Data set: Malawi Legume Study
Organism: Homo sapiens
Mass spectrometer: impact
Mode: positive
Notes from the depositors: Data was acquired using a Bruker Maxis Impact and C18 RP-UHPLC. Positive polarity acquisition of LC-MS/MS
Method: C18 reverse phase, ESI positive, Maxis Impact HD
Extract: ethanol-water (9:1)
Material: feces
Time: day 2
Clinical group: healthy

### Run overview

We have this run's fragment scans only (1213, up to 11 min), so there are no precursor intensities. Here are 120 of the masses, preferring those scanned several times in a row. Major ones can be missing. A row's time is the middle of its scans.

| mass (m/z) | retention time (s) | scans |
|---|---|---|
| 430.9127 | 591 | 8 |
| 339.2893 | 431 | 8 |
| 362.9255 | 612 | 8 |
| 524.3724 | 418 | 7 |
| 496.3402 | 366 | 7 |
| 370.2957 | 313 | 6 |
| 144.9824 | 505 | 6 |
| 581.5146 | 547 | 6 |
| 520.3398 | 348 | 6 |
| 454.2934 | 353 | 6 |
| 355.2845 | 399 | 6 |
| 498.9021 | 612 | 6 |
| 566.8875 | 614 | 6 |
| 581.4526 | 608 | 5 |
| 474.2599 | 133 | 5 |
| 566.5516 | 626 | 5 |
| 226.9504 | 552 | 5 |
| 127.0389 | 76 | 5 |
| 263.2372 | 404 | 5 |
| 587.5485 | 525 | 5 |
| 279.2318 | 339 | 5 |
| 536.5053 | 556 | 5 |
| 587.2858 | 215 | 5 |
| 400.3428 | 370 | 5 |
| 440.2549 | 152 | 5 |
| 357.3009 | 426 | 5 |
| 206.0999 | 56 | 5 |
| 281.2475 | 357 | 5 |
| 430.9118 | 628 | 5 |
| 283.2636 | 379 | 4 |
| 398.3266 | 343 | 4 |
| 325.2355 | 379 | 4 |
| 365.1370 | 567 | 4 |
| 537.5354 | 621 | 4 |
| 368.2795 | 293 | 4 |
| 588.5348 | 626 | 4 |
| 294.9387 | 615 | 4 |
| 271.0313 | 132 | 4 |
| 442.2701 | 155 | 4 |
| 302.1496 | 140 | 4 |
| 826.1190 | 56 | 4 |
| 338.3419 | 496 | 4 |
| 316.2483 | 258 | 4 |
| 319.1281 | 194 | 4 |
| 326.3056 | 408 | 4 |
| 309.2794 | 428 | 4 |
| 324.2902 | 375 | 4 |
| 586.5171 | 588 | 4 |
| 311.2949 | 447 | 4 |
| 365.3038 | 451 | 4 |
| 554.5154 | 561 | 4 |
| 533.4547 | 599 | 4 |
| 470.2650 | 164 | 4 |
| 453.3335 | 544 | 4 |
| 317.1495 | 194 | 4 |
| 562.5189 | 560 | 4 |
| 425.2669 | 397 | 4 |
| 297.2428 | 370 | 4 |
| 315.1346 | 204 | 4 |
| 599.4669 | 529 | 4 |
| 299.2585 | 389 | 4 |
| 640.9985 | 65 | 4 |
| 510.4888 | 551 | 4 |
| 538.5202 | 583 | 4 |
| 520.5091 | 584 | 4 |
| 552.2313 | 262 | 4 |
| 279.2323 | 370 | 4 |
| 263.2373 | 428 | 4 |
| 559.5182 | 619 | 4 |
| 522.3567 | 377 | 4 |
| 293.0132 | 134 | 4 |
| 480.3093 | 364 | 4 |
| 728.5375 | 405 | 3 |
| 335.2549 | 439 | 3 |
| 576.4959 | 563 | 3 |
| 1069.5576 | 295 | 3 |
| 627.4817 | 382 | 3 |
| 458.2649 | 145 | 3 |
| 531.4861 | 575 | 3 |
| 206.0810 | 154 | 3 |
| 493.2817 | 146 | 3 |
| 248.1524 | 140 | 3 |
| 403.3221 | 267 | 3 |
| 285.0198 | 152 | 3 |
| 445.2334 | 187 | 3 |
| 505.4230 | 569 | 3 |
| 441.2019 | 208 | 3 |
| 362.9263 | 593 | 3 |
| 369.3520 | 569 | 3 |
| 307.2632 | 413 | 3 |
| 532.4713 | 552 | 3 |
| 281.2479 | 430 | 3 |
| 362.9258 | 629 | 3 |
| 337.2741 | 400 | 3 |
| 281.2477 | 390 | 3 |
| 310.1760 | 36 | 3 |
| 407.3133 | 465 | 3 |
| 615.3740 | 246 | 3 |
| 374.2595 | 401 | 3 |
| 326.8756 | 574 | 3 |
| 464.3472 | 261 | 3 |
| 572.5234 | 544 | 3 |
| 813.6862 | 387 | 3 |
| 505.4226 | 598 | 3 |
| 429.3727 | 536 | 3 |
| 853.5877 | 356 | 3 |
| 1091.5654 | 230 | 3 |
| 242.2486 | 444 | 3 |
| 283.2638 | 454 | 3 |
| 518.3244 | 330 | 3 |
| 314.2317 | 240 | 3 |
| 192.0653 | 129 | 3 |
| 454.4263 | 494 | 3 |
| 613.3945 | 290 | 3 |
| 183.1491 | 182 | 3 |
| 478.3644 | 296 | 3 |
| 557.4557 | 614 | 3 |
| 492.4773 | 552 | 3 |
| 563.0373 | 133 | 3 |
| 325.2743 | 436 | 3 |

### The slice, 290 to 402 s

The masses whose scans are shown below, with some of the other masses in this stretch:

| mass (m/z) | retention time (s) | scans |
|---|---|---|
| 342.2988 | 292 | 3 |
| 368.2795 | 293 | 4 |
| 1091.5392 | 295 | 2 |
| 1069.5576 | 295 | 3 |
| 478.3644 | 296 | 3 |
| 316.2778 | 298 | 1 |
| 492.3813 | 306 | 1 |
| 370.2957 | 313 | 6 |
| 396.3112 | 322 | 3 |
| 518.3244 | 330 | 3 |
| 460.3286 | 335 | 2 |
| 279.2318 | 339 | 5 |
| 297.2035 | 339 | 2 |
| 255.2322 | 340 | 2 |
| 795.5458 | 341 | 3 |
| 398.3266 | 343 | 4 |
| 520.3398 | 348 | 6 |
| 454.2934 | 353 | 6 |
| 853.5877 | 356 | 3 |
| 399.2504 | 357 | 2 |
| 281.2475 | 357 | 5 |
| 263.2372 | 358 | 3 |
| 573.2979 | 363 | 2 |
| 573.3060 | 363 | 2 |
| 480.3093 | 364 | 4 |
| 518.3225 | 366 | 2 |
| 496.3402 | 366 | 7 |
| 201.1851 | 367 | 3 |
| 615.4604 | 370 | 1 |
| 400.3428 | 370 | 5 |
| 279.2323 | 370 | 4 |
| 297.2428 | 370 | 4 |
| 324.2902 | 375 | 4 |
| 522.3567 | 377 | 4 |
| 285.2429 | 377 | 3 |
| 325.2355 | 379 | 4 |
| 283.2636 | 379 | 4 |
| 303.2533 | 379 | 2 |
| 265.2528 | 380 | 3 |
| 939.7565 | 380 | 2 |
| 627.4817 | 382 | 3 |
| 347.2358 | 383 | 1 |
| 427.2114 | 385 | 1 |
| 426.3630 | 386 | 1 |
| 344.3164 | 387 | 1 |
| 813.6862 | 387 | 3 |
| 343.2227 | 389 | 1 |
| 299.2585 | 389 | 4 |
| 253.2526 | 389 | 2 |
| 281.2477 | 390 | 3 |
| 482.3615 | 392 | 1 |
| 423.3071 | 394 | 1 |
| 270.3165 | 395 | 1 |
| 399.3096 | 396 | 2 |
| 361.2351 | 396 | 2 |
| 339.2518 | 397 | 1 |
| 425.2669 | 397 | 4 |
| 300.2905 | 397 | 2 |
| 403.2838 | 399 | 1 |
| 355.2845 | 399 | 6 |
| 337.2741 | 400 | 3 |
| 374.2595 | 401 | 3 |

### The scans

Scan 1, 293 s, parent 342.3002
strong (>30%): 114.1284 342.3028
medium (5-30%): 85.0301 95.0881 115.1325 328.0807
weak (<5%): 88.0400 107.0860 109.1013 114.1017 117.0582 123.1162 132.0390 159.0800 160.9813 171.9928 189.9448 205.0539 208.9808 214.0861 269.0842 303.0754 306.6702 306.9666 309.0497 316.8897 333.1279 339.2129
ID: Likely formula C20H39NO3 ([M+H]+, ion C20H40NO3+).
Fragment ions: 342.3028 = C20H40NO3+ precursor; 114.1284 = C7H16N+
Chance of each structure for C20H39NO3 [M+H]+: 2-(dodecanoylamino)octanoic acid, CCCCCCCCCCCC(=O)NC(CCCCCC)C(=O)O 0.39; not listed 0.61

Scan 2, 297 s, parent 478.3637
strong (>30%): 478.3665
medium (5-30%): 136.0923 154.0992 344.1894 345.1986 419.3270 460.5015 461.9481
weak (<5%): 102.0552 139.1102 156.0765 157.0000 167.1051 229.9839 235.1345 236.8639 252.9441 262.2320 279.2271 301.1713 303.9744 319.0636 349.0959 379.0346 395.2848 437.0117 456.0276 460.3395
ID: Fragments with one fitting formula: 156.0765 C6H10N3O2+, 102.0552 C4H8NO2+. Formula: undetermined. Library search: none.

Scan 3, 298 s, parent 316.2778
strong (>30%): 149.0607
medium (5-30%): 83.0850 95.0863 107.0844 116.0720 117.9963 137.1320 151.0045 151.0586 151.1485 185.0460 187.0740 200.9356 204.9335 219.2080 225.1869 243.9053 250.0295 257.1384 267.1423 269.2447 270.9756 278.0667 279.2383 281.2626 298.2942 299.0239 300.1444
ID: Fragments with one fitting formula: 95.0863 C7H11+, 83.0850 C6H11+. Formula: undetermined. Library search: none.

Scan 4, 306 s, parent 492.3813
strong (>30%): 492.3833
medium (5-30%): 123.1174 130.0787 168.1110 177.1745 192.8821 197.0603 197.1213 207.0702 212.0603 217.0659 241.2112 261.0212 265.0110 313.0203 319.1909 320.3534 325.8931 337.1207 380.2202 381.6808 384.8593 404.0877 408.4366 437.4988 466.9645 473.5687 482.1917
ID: Best ion formula, uncertain: C26H55NO5P+. Another ion of the same compound would help confirm this.

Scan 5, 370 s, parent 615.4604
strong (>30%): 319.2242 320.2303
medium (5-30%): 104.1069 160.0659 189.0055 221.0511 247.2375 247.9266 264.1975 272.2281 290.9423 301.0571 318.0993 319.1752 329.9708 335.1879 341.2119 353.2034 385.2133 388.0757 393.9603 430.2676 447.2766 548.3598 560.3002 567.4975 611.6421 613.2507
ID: Best ion formula, uncertain: C36H64NaO6+. Another ion of the same compound would help confirm this.
Fragment ions: 319.2242 = C18H32NaO3+

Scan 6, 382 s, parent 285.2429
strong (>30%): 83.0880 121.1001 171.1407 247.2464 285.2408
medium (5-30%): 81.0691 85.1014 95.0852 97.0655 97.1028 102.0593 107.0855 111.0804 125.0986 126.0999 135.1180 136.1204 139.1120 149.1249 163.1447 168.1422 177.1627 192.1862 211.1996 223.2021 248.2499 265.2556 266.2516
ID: Fragments with one fitting formula: 139.1120 C9H15O+, 97.0655 C6H9O+, 95.0852 C7H11+, 85.1014 C6H13+. Formula: undetermined. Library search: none.

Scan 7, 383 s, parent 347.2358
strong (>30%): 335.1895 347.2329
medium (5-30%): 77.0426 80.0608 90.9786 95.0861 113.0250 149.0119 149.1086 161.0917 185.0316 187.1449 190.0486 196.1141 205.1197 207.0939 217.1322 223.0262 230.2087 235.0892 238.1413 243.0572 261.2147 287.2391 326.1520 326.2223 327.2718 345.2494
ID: Fragments with one fitting formula: 161.0917 C6H13N2O3+, 95.0861 C7H11+. Formula: undetermined. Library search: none.

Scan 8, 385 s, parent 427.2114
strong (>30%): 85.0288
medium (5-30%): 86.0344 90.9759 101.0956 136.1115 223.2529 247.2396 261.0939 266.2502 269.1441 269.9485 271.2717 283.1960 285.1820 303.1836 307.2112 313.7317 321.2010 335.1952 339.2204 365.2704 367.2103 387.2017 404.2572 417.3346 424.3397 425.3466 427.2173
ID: Best ion formula, uncertain: C25H31O6+.
Fragment ions: 427.2173 = C25H31O6+ precursor; 101.0956 = C6H13O+; 85.0288 = C4H5O2+

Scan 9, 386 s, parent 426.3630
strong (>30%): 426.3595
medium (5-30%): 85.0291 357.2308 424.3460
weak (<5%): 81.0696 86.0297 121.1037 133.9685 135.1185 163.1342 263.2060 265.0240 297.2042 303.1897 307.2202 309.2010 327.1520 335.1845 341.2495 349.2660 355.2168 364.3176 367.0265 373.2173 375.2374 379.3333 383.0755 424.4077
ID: Fragments with one fitting formula: 85.0291 C4H5O2+, 81.0696 C6H9+. Formula: undetermined. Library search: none.

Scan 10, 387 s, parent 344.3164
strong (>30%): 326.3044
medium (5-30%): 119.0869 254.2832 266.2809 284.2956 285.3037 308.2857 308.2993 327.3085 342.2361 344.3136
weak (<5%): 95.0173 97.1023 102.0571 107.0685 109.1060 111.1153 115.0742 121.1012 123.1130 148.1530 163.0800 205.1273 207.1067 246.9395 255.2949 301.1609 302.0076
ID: Composition C20H42NO3+; not identified further. This scan alone may not settle the call.
Fragment ions: 344.3136 = C20H42NO3+ precursor; 326.3044 = C20H40NO2+ loss of H2O; 284.2956 = C18H38NO+ loss of C2H4O2; 97.1023 = C7H13+

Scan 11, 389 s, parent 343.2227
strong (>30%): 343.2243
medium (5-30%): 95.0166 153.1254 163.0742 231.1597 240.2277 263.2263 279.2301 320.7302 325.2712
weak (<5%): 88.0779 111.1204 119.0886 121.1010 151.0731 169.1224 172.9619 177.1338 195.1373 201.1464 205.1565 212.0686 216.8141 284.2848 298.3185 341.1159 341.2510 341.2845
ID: Best ion formula, uncertain: C20H32NaO3+. This scan alone may not settle the call.

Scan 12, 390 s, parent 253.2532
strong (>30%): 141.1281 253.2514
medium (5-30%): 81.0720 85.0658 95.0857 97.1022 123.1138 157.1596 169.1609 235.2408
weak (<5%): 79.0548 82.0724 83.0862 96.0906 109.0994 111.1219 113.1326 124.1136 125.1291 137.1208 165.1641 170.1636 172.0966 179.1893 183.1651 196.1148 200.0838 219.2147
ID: Ranked ion formulas (unconfirmed): C17H33O+, score 0.85. Under C17H33O+: assigned product ions: 165.1641 C12H21+, 157.1596 C10H21O+, 141.1281 C9H17O+, 97.1022 C7H13+, 95.0857 C7H11+, 85.0658 C5H9O+, 83.0862 C6H11+. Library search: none.

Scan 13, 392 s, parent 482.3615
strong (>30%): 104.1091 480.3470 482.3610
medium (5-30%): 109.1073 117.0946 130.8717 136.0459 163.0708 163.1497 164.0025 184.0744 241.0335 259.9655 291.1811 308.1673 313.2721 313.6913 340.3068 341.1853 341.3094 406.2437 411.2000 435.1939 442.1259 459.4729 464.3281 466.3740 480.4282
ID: Composition C24H53NO6P+; not identified further. This scan alone may not settle the call.

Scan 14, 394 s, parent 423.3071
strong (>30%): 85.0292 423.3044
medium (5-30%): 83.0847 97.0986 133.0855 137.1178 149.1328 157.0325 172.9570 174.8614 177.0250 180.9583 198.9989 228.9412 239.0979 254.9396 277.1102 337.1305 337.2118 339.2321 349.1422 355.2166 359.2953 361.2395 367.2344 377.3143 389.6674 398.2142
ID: Fragments with one fitting formula: 149.1328 C11H17+, 85.0292 C4H5O2+. Formula: undetermined. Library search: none.

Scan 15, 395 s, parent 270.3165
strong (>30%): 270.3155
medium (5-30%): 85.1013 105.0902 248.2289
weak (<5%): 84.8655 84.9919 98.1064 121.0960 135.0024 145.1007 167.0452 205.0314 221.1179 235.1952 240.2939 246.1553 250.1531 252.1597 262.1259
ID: Best ion formula, uncertain: C18H40N+. This scan alone may not settle the call.

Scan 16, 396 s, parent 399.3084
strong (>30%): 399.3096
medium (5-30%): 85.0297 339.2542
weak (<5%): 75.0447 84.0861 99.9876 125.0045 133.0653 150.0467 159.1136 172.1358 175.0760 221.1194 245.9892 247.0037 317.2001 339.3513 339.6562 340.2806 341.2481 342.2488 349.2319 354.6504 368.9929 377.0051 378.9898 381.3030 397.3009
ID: Composition C21H44NaO5+; not identified further. Another ion of the same compound would help confirm this.

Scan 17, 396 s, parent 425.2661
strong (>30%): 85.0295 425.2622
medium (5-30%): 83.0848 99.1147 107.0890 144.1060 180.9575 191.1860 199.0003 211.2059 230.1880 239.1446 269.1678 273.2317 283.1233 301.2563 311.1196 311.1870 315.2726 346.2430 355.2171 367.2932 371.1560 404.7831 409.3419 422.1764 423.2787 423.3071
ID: Best ion formula, uncertain: C27H37O4+. This scan alone may not settle the call.
Fragment ions: 239.1446 = C17H19O+; 211.2059 = C14H27O+; 85.0295 = C4H5O2+; 83.0848 = C6H11+

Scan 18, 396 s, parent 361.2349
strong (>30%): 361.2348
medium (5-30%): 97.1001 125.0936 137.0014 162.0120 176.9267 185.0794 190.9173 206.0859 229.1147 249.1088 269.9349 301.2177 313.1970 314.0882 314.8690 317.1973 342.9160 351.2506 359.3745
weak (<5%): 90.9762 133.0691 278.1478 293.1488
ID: Best ion formula, uncertain: C20H34NaO4+. Another ion of the same compound would help confirm this.

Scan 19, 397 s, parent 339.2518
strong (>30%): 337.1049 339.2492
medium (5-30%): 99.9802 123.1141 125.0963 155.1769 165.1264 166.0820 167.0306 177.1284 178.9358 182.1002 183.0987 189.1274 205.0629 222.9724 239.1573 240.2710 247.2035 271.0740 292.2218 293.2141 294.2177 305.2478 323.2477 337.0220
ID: Best ion formula, uncertain: C20H35O4+. This scan alone may not settle the call. Some main peaks are unassigned, so the spectrum may be mixed.

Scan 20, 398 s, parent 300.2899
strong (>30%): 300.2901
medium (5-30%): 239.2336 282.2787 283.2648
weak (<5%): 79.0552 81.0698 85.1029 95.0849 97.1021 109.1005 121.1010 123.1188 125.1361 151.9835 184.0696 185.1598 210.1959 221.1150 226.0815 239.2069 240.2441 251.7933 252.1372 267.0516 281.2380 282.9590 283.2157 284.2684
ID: [M+H]+ of C18H37NO2; probably Palmitoylethanolamide, CCCCCCCCCCCCCCCC(=O)NCCO or a near isomer. This scan alone may not settle the call.
Fragment ions: 300.2901 = C18H38NO2+ precursor; 283.2648 = C18H35O2+ loss of NH3; 282.2787 = C18H36NO+ loss of H2O; 121.1010 = C9H13+; 109.1005 = C8H13+; 97.1021 = C7H13+; 95.0849 = C7H11+; 81.0698 = C6H9+; 79.0552 = C6H7+
Chance of each structure for C18H37NO2 [M+H]+: Palmitoylethanolamide, CCCCCCCCCCCCCCCC(=O)NCCO 0.32; not listed 0.68

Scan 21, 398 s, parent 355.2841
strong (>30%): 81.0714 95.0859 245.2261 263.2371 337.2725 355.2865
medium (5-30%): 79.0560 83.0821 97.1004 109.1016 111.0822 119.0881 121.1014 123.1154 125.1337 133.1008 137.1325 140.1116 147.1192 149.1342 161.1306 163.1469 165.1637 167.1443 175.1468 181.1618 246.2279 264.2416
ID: Likely the lipid MG 18:2 (C21H38O4, [M+H]+). This scan alone may not settle the call.
Fragment ions: 355.2865 = C21H39O4+ precursor; 263.2371 = C18H31O+ loss of C3H8O3; 245.2261 = C18H29+; 167.1443 = C11H19O+; 165.1637 = C12H21+; 137.1325 = C10H17+; 133.1008 = C10H13+; 125.1337 = C9H17+; 121.1014 = C9H13+; 109.1016 = C8H13+; 97.1004 = C7H13+; 95.0859 = C7H11+

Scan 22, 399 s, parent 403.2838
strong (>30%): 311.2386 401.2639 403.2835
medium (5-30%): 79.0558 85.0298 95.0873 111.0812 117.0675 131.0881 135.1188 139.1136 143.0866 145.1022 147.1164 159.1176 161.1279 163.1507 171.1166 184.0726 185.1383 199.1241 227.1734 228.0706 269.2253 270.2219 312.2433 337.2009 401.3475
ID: Best ion formula, uncertain: C25H39O4+.

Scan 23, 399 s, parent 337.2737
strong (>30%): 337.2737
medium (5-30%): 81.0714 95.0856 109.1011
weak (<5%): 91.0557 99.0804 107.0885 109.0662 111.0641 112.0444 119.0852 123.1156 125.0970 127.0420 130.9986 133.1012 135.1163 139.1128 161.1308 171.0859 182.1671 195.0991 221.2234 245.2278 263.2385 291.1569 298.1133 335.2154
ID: Composition C21H37O3+; not identified further.

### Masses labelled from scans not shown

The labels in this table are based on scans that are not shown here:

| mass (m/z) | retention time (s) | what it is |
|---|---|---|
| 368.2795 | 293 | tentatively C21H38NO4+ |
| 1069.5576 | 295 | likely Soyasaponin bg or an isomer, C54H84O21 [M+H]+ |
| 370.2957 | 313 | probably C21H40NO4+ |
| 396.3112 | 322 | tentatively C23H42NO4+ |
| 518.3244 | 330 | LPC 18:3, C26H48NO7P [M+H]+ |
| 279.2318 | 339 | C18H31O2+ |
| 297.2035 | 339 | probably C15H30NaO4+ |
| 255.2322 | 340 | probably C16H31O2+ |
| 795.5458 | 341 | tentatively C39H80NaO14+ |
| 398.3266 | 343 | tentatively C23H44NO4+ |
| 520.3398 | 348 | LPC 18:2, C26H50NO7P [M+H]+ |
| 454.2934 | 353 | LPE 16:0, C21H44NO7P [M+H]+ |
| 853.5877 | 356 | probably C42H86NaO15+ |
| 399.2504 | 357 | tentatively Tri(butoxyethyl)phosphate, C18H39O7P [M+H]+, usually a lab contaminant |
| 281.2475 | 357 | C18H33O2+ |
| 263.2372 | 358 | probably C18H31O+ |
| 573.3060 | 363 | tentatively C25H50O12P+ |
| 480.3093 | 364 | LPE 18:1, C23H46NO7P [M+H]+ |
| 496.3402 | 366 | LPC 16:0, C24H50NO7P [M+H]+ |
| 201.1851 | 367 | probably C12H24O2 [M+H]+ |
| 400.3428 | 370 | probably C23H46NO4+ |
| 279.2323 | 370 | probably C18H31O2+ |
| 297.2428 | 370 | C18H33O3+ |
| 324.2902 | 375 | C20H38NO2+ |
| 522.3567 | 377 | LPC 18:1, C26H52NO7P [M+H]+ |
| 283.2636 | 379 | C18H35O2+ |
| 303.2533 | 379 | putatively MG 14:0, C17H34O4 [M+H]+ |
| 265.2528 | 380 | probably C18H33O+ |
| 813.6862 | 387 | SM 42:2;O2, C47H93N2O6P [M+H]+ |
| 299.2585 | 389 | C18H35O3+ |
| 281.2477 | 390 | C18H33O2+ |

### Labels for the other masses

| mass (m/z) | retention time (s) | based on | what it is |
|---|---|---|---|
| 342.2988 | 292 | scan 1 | probably C20H39NO3 [M+H]+ |
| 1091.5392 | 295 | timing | probably [M+Na]+ of the molecule that gives 1069.5576 (likely Soyasaponin bg or an isomer) |
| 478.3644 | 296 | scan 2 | unknown |
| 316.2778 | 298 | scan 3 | unknown |
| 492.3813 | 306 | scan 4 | tentatively C26H55NO5P+ |
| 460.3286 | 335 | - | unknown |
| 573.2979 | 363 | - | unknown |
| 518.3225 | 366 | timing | probably [M+Na]+ of the molecule that gives 496.3402 (LPC 16:0) |
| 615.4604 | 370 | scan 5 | tentatively C36H64NaO6+ |
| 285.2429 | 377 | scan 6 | unknown |
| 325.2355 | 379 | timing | probably [M+Na]+ of the molecule that gives 303.2533 (putatively MG 14:0) |
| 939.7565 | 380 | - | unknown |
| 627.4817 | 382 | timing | probably [2M+Na]+ of the molecule that gives 303.2533 (putatively MG 14:0) |
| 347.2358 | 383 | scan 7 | unknown |
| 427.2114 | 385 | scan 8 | tentatively C25H31O6+ |
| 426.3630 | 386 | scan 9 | unknown |
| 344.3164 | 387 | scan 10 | probably C20H42NO3+ |
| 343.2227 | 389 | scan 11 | tentatively C20H32NaO3+ |
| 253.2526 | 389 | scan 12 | unknown |
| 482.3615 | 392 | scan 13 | probably C24H53NO6P+ |
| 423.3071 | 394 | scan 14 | unknown |
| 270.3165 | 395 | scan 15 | tentatively C18H40N+ |
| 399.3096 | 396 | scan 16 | probably C21H44NaO5+ |
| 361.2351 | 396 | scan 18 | tentatively C20H34NaO4+ |
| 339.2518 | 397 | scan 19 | tentatively C20H35O4+ (the spectrum may be mixed) |
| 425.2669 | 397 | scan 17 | tentatively C27H37O4+ |
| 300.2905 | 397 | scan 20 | likely Palmitoylethanolamide or an isomer, C18H37NO2 [M+H]+ |
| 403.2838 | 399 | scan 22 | tentatively C25H39O4+ |
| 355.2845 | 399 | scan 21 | likely MG 18:2, C21H38O4 [M+H]+ |
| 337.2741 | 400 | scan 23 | probably C21H37O3+ |
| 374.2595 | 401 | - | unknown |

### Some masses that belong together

- At 295 s, 2 masses probably come from one molecule, likely Soyasaponin bg or an isomer (C54H84O21): 1069.5576 [M+H]+ and 1091.5392 [M+Na]+.
- At 366 s, 2 masses probably come from one molecule, LPC 16:0 (C24H50NO7P): 496.3402 [M+H]+ and 518.3225 [M+Na]+.
- At 379 s, 3 masses probably come from one molecule, putatively MG 14:0 (C17H34O4): 303.2533 [M+H]+, 325.2355 [M+Na]+ and 627.4817 [2M+Na]+.